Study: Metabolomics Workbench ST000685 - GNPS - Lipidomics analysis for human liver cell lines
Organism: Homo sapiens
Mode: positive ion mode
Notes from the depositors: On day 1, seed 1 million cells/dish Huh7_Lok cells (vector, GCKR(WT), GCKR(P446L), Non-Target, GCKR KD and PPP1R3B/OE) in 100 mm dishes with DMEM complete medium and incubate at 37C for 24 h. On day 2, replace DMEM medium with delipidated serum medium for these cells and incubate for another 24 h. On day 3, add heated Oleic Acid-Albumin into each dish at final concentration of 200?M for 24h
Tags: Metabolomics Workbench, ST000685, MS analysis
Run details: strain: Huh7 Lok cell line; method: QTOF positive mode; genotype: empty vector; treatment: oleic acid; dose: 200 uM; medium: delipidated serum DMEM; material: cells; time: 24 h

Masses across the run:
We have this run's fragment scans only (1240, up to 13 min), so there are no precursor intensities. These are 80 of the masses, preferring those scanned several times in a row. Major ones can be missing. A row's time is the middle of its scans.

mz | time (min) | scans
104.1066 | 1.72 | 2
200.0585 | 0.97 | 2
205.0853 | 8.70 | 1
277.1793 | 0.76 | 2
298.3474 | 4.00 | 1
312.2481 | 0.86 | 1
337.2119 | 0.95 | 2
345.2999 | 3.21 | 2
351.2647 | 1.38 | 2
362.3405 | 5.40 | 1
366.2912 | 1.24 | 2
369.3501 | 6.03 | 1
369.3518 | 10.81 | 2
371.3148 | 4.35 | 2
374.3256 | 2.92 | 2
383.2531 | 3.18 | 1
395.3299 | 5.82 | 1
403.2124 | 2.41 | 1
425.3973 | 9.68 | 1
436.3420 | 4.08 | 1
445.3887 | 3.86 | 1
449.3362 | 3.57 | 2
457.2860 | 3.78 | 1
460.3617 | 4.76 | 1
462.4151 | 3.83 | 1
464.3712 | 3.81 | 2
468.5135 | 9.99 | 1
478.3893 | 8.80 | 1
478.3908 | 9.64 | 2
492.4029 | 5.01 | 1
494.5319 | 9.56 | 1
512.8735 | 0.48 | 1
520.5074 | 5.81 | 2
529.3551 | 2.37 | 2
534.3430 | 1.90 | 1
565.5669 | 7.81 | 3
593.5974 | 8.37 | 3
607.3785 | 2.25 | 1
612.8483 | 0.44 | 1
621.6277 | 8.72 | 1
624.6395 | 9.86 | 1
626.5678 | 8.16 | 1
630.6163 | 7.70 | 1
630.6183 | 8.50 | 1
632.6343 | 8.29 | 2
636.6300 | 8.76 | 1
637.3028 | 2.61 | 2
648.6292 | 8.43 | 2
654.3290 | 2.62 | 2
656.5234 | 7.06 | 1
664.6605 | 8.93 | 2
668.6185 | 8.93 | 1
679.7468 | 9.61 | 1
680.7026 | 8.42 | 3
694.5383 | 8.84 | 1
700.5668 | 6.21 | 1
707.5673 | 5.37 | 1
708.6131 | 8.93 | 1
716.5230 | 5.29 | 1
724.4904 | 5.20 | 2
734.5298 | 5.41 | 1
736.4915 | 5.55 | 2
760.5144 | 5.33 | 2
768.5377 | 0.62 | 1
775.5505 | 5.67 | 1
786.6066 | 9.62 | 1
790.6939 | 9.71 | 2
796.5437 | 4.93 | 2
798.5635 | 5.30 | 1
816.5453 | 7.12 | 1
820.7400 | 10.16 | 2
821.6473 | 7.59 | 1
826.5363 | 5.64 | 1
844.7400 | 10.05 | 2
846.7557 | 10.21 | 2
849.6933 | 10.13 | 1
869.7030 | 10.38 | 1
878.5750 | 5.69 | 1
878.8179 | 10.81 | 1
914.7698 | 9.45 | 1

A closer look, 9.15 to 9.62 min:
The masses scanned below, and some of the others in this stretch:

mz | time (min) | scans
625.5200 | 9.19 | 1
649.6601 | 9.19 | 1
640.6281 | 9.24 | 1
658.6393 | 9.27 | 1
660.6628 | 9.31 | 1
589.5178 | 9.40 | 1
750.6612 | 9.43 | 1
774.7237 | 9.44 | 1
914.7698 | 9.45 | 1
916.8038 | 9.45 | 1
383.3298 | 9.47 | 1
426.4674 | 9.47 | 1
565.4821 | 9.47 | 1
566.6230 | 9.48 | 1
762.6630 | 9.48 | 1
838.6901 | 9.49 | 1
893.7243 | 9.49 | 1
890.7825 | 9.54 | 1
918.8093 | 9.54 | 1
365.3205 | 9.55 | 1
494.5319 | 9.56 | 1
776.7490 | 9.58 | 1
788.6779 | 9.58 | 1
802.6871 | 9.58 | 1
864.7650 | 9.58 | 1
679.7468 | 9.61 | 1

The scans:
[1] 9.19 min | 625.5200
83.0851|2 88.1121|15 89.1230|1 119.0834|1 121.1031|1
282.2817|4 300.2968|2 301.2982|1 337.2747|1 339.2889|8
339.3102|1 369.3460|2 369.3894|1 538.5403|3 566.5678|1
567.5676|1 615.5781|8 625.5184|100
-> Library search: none. No formula scored well. Low-mass fragments fit 88.1121 C5H14N+, 83.0851 C6H11+.

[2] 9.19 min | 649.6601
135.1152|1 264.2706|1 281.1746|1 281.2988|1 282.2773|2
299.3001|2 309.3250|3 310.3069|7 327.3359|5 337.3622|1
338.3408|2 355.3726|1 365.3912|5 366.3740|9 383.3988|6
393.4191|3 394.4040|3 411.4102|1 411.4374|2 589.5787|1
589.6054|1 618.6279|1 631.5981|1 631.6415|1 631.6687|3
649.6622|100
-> Ion C42H85N2O2+, likely [M+H]+ of C42H84N2O2; structure open.
Peak assignments:
649.6622 C42H85N2O2+ (precursor)
589.6054 C39H77N2O+
394.4040 C26H52NO+
393.4191 C26H53N2+
383.3988 C24H51N2O+
366.3740 C24H48NO+
365.3912 C24H49N2+
338.3408 C22H44NO+
327.3359 C20H43N2O+
309.3250 C20H41N2+
282.2773 C18H36NO+
Possible structures for C42H84N2O2 [M+H]+ (probability):
CCCCCCCCCCCCCCCCCCCCCC(=O)NCCNC(=O)CCCCCCCCCCCCCCCCC (in silico): 0.21
other: 0.79

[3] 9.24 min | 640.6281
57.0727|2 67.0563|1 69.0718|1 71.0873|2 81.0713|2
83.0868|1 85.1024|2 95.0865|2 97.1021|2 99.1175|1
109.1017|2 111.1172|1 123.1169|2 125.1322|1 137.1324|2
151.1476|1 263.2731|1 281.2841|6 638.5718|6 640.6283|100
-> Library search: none. No formula scored well. Low-mass fragments fit 137.1324 C10H17+, 125.1322 C9H17+, 123.1169 C9H15+, 111.1172 C8H15+, 109.1017 C8H13+, 99.1175 C7H15+, 97.1021 C7H13+, 95.0865 C7H11+, 85.1024 C6H13+, 83.0868 C6H11+.

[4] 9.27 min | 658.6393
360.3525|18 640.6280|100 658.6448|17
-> Reads as inorganic or metal-containing ion. A better scan would help confirm this.

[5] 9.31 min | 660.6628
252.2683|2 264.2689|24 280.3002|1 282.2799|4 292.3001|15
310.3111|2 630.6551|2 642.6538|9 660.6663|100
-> Lipid: Cer 44:1;O2 (C44H87NO3, [M+H-H2O]+). Only the total of carbons and double bonds is known.
Peak assignments:
660.6663 C44H86NO2+ (precursor)
642.6538 C44H84NO+
630.6551 C43H84NO+
310.3111 C20H40NO+
292.3001 C20H38N+
282.2799 C18H36NO+
280.3002 C19H38N+
264.2689 C18H34N+
252.2683 C17H34N+

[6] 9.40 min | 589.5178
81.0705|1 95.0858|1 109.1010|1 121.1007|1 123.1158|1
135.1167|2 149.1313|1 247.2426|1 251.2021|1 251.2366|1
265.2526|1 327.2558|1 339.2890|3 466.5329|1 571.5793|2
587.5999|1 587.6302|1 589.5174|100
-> Tentative composition C38H69O4+.
Peak assignments:
589.5174 C38H69O4+ (precursor)
339.2890 C21H39O3+
265.2526 C18H33O+
251.2366 C17H31O+
251.2021 C16H27O2+
247.2426 C18H31+
149.1313 C11H17+
135.1167 C10H15+
123.1158 C9H15+
121.1007 C9H13+
109.1010 C8H13+
95.0858 C7H11+
81.0705 C6H9+

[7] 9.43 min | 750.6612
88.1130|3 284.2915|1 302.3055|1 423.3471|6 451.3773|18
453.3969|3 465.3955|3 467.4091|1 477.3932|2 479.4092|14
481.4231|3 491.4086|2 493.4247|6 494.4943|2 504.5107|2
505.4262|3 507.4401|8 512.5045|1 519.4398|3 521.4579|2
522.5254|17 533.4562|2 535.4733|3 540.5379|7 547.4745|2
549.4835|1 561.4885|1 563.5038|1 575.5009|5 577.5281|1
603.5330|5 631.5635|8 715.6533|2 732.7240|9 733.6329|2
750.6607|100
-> The ion is C46H88NO6+. Likely class: Glycerolipids.
Peak assignments:
750.6607 C46H88NO6+ (precursor)
733.6329 C46H85O6+
631.5635 C41H75O4+
603.5330 C39H71O4+
575.5009 C37H67O4+
563.5038 C36H67O4+
561.4885 C36H65O4+
549.4835 C35H65O4+
547.4745 C35H63O4+
540.5379 C34H70NO3+
535.4733 C34H63O4+
533.4562 C34H61O4+
522.5254 C34H68NO2+
521.4579 C33H61O4+
519.4398 C33H59O4+
512.5045 C32H66NO3+
507.4401 C32H59O4+
505.4262 C32H57O4+
504.5107 C34H66NO+
494.4943 C32H64NO2+
493.4247 C31H57O4+
491.4086 C31H55O4+
481.4231 C30H57O4+
479.4092 C30H55O4+
477.3932 C30H53O4+
467.4091 C29H55O4+
465.3955 C29H53O4+
453.3969 C28H53O4+
451.3773 C28H51O4+
423.3471 C26H47O4+
302.3055 C18H40NO2+

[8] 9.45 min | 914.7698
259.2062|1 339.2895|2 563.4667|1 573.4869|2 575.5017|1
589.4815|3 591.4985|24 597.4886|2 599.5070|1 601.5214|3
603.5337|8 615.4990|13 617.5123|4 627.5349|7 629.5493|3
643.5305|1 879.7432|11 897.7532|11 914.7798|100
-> Tentative composition C55H105NNaO7+. This ion alone may not settle the call.
Peak assignments:
914.7798 C55H105NNaO7+ (precursor)
897.7532 C55H102NaO7+
643.5305 C39H72NaO5+
627.5349 C39H72NaO4+
615.4990 C37H68NaO5+
601.5214 C39H69O4+
597.4886 C37H66NaO4+
339.2895 C21H39O3+
259.2062 C18H27O+

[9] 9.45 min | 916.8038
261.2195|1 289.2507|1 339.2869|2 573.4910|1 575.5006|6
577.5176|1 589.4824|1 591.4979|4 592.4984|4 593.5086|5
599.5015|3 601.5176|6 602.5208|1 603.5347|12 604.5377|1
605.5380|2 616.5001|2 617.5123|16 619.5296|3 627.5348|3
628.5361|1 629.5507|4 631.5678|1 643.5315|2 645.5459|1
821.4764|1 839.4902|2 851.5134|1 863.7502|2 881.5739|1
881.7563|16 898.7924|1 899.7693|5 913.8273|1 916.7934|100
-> Ion C57H106NO7+, likely [M+NH4]+ of C57H102O7; structure open.
Peak assignments:
916.7934 C57H106NO7+ (precursor)
899.7693 C57H103O7+
898.7924 C57H104NO6+
881.7563 C57H101O6+
863.7502 C57H99O5+
645.5459 C41H73O5+
643.5315 C41H71O5+
631.5678 C41H75O4+
629.5507 C41H73O4+
627.5348 C41H71O4+
619.5296 C39H71O5+
617.5123 C39H69O5+
603.5347 C39H71O4+
601.5176 C39H69O4+
599.5015 C39H67O4+
593.5086 C37H69O5+
591.4979 C37H67O5+
589.4824 C37H65O5+
577.5176 C37H69O4+
575.5006 C37H67O4+
573.4910 C37H65O4+
339.2869 C21H39O3+
289.2507 C20H33O+
261.2195 C18H29O+

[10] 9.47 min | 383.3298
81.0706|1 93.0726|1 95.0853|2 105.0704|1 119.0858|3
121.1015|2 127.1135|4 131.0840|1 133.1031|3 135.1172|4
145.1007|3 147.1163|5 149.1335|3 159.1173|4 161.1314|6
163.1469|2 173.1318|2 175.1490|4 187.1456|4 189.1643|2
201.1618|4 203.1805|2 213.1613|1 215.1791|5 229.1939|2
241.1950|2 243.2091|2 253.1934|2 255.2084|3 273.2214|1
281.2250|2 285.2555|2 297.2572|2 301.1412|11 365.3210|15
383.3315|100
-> The ion is C27H43O+. Likely class: Steroids and steroid derivatives.
Peak assignments:
383.3315 C27H43O+ (precursor)
365.3210 C27H41+
297.2572 C22H33+
285.2555 C21H33+
281.2250 C21H29+
273.2214 C19H29O+
255.2084 C19H27+
253.1934 C19H25+
243.2091 C18H27+
241.1950 C18H25+
229.1939 C17H25+
215.1791 C16H23+
203.1805 C15H23+
189.1643 C14H21+
175.1490 C13H19+
173.1318 C13H17+
163.1469 C12H19+
161.1314 C12H17+
159.1173 C12H15+
149.1335 C11H17+
147.1163 C11H15+
145.1007 C11H13+
135.1172 C10H15+
121.1015 C9H13+
119.0858 C9H11+
105.0704 C8H9+
95.0853 C7H11+
81.0706 C6H9+
Possible structures (probability):
24-oxocholesterol (LMST01010133), CC(C)C(=O)CCC(C)C1CCC2C3CC=C4CC(O)CCC4(C)C3CCC12C as [M+H-H2O]+: 0.09
CC(C)C(=O)CCC(C)C1CCC2C3CC=C4C=CCCC4(C)C3CCC12C as [M+H]+: 0.03
other: 0.88

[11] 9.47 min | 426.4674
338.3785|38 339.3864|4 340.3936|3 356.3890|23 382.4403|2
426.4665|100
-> The ion is C28H60NO+. Likely class: Organonitrogen compounds.
Peak assignments:
426.4665 C28H60NO+ (precursor)
382.4403 C26H56N+
356.3890 C23H50NO+
340.3936 C23H50N+
338.3785 C23H48N+

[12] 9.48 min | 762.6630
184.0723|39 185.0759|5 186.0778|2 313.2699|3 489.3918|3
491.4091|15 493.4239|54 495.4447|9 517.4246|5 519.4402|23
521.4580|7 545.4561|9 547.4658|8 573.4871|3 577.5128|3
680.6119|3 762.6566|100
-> Level 3: TG 44:3 | C47H84O6 | [M+NH4]+.
Peak assignments:
762.6566 C47H88NO6+ (precursor)
573.4871 C37H65O4+
545.4561 C35H61O4+
521.4580 C33H61O4+
519.4402 C33H59O4+
517.4246 C33H57O4+
493.4239 C31H57O4+
491.4091 C31H55O4+
489.3918 C31H53O4+

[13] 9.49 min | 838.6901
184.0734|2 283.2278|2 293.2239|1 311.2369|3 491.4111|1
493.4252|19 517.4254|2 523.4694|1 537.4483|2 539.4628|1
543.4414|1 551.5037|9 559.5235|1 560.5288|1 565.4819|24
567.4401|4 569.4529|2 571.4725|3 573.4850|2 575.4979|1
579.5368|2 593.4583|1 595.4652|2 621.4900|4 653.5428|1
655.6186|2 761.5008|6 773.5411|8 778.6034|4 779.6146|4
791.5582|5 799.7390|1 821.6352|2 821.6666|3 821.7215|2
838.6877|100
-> [M+NH4]+ of TG 50:7, C53H88O6 (rule-based lipid annotation).
Peak assignments:
838.6877 C53H92NO6+ (precursor)
821.6666 C53H89O6+
779.6146 C50H83O6+
621.4900 C41H65O4+
593.4583 C39H61O4+
575.4979 C37H67O4+
573.4850 C37H65O4+
571.4725 C37H63O4+
569.4529 C37H61O4+
567.4401 C37H59O4+
565.4819 C35H65O5+
559.5235 C41H67+
551.5037 C35H67O4+
543.4414 C35H59O4+
539.4628 C33H63O5+
537.4483 C33H61O5+
523.4694 C33H63O4+
517.4254 C33H57O4+
493.4252 C31H57O4+
491.4111 C31H55O4+
311.2369 C22H31O+
293.2239 C22H29+
283.2278 C17H31O3+

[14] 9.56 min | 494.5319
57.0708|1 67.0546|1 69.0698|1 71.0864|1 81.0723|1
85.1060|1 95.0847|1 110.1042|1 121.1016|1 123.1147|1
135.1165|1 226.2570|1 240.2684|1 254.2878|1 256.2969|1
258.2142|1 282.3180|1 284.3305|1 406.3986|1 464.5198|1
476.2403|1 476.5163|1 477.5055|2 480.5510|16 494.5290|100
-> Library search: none. No formula scored well. Neutral losses: NH3 to 477.5055. Low-mass fragments fit 135.1165 C10H15+, 121.1016 C9H13+, 71.0864 C5H11+, 69.0698 C5H9+, 67.0546 C5H7+.

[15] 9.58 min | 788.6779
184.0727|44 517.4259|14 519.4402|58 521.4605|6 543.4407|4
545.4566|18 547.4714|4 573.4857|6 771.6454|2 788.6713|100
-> Level 3: TG 46:4 | C49H86O6 | [M+NH4]+.
Peak assignments:
788.6713 C49H90NO6+ (precursor)
771.6454 C49H87O6+
573.4857 C37H65O4+
547.4714 C35H63O4+
545.4566 C35H61O4+
543.4407 C35H59O4+
519.4402 C33H59O4+
517.4259 C33H57O4+

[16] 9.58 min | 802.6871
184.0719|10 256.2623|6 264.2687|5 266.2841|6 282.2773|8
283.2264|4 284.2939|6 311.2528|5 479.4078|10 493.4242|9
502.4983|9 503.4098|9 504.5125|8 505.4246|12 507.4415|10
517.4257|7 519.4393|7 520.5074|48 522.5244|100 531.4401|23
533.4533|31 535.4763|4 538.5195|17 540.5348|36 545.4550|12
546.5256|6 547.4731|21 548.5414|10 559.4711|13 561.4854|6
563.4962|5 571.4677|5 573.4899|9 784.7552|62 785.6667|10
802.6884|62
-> Tentative composition C50H92NO6+.
Peak assignments:
802.6884 C50H92NO6+ (precursor)
785.6667 C50H89O6+
573.4899 C37H65O4+
571.4677 C37H63O4+
561.4854 C36H65O4+
559.4711 C36H63O4+
548.5414 C36H70NO2+
547.4731 C35H63O4+
546.5256 C36H68NO2+
545.4550 C35H61O4+
540.5348 C34H70NO3+
538.5195 C34H68NO3+
533.4533 C34H61O4+
531.4401 C34H59O4+
522.5244 C34H68NO2+
520.5074 C34H66NO2+
519.4393 C33H59O4+
517.4257 C33H57O4+
507.4415 C32H59O4+
505.4246 C32H57O4+
504.5125 C34H66NO+
503.4098 C32H55O4+
502.4983 C34H64NO+
493.4242 C31H57O4+
479.4078 C30H55O4+
284.2939 C18H38NO+
283.2264 C17H31O3+
282.2773 C18H36NO+
266.2841 C18H36N+
264.2687 C18H34N+
256.2623 C16H34NO+

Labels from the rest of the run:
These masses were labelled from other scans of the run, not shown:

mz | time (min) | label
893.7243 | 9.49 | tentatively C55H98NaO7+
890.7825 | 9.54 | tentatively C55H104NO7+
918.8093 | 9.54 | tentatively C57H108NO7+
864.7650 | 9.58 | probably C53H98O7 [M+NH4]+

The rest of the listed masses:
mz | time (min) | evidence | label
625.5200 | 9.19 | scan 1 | no label
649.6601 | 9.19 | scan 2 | probably C42H84N2O2 [M+H]+
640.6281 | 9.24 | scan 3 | no label
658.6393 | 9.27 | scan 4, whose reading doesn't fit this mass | no label
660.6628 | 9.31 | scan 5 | Cer 44:1;O2, C44H87NO3 [M+H-H2O]+
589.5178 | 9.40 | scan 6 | tentatively C38H69O4+
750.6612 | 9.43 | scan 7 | C46H88NO6+
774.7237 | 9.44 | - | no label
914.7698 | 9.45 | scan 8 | tentatively C55H105NNaO7+
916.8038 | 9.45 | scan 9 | probably C57H102O7 [M+NH4]+
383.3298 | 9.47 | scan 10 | C27H43O+
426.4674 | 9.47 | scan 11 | C28H60NO+
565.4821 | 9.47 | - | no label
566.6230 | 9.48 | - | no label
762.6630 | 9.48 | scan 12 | TG 44:3, C47H84O6 [M+NH4]+
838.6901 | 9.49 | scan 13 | TG 50:7, C53H88O6 [M+NH4]+
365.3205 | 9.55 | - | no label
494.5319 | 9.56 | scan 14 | no label
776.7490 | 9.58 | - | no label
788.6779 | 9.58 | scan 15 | TG 46:4, C49H86O6 [M+NH4]+
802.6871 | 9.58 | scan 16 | tentatively C50H92NO6+
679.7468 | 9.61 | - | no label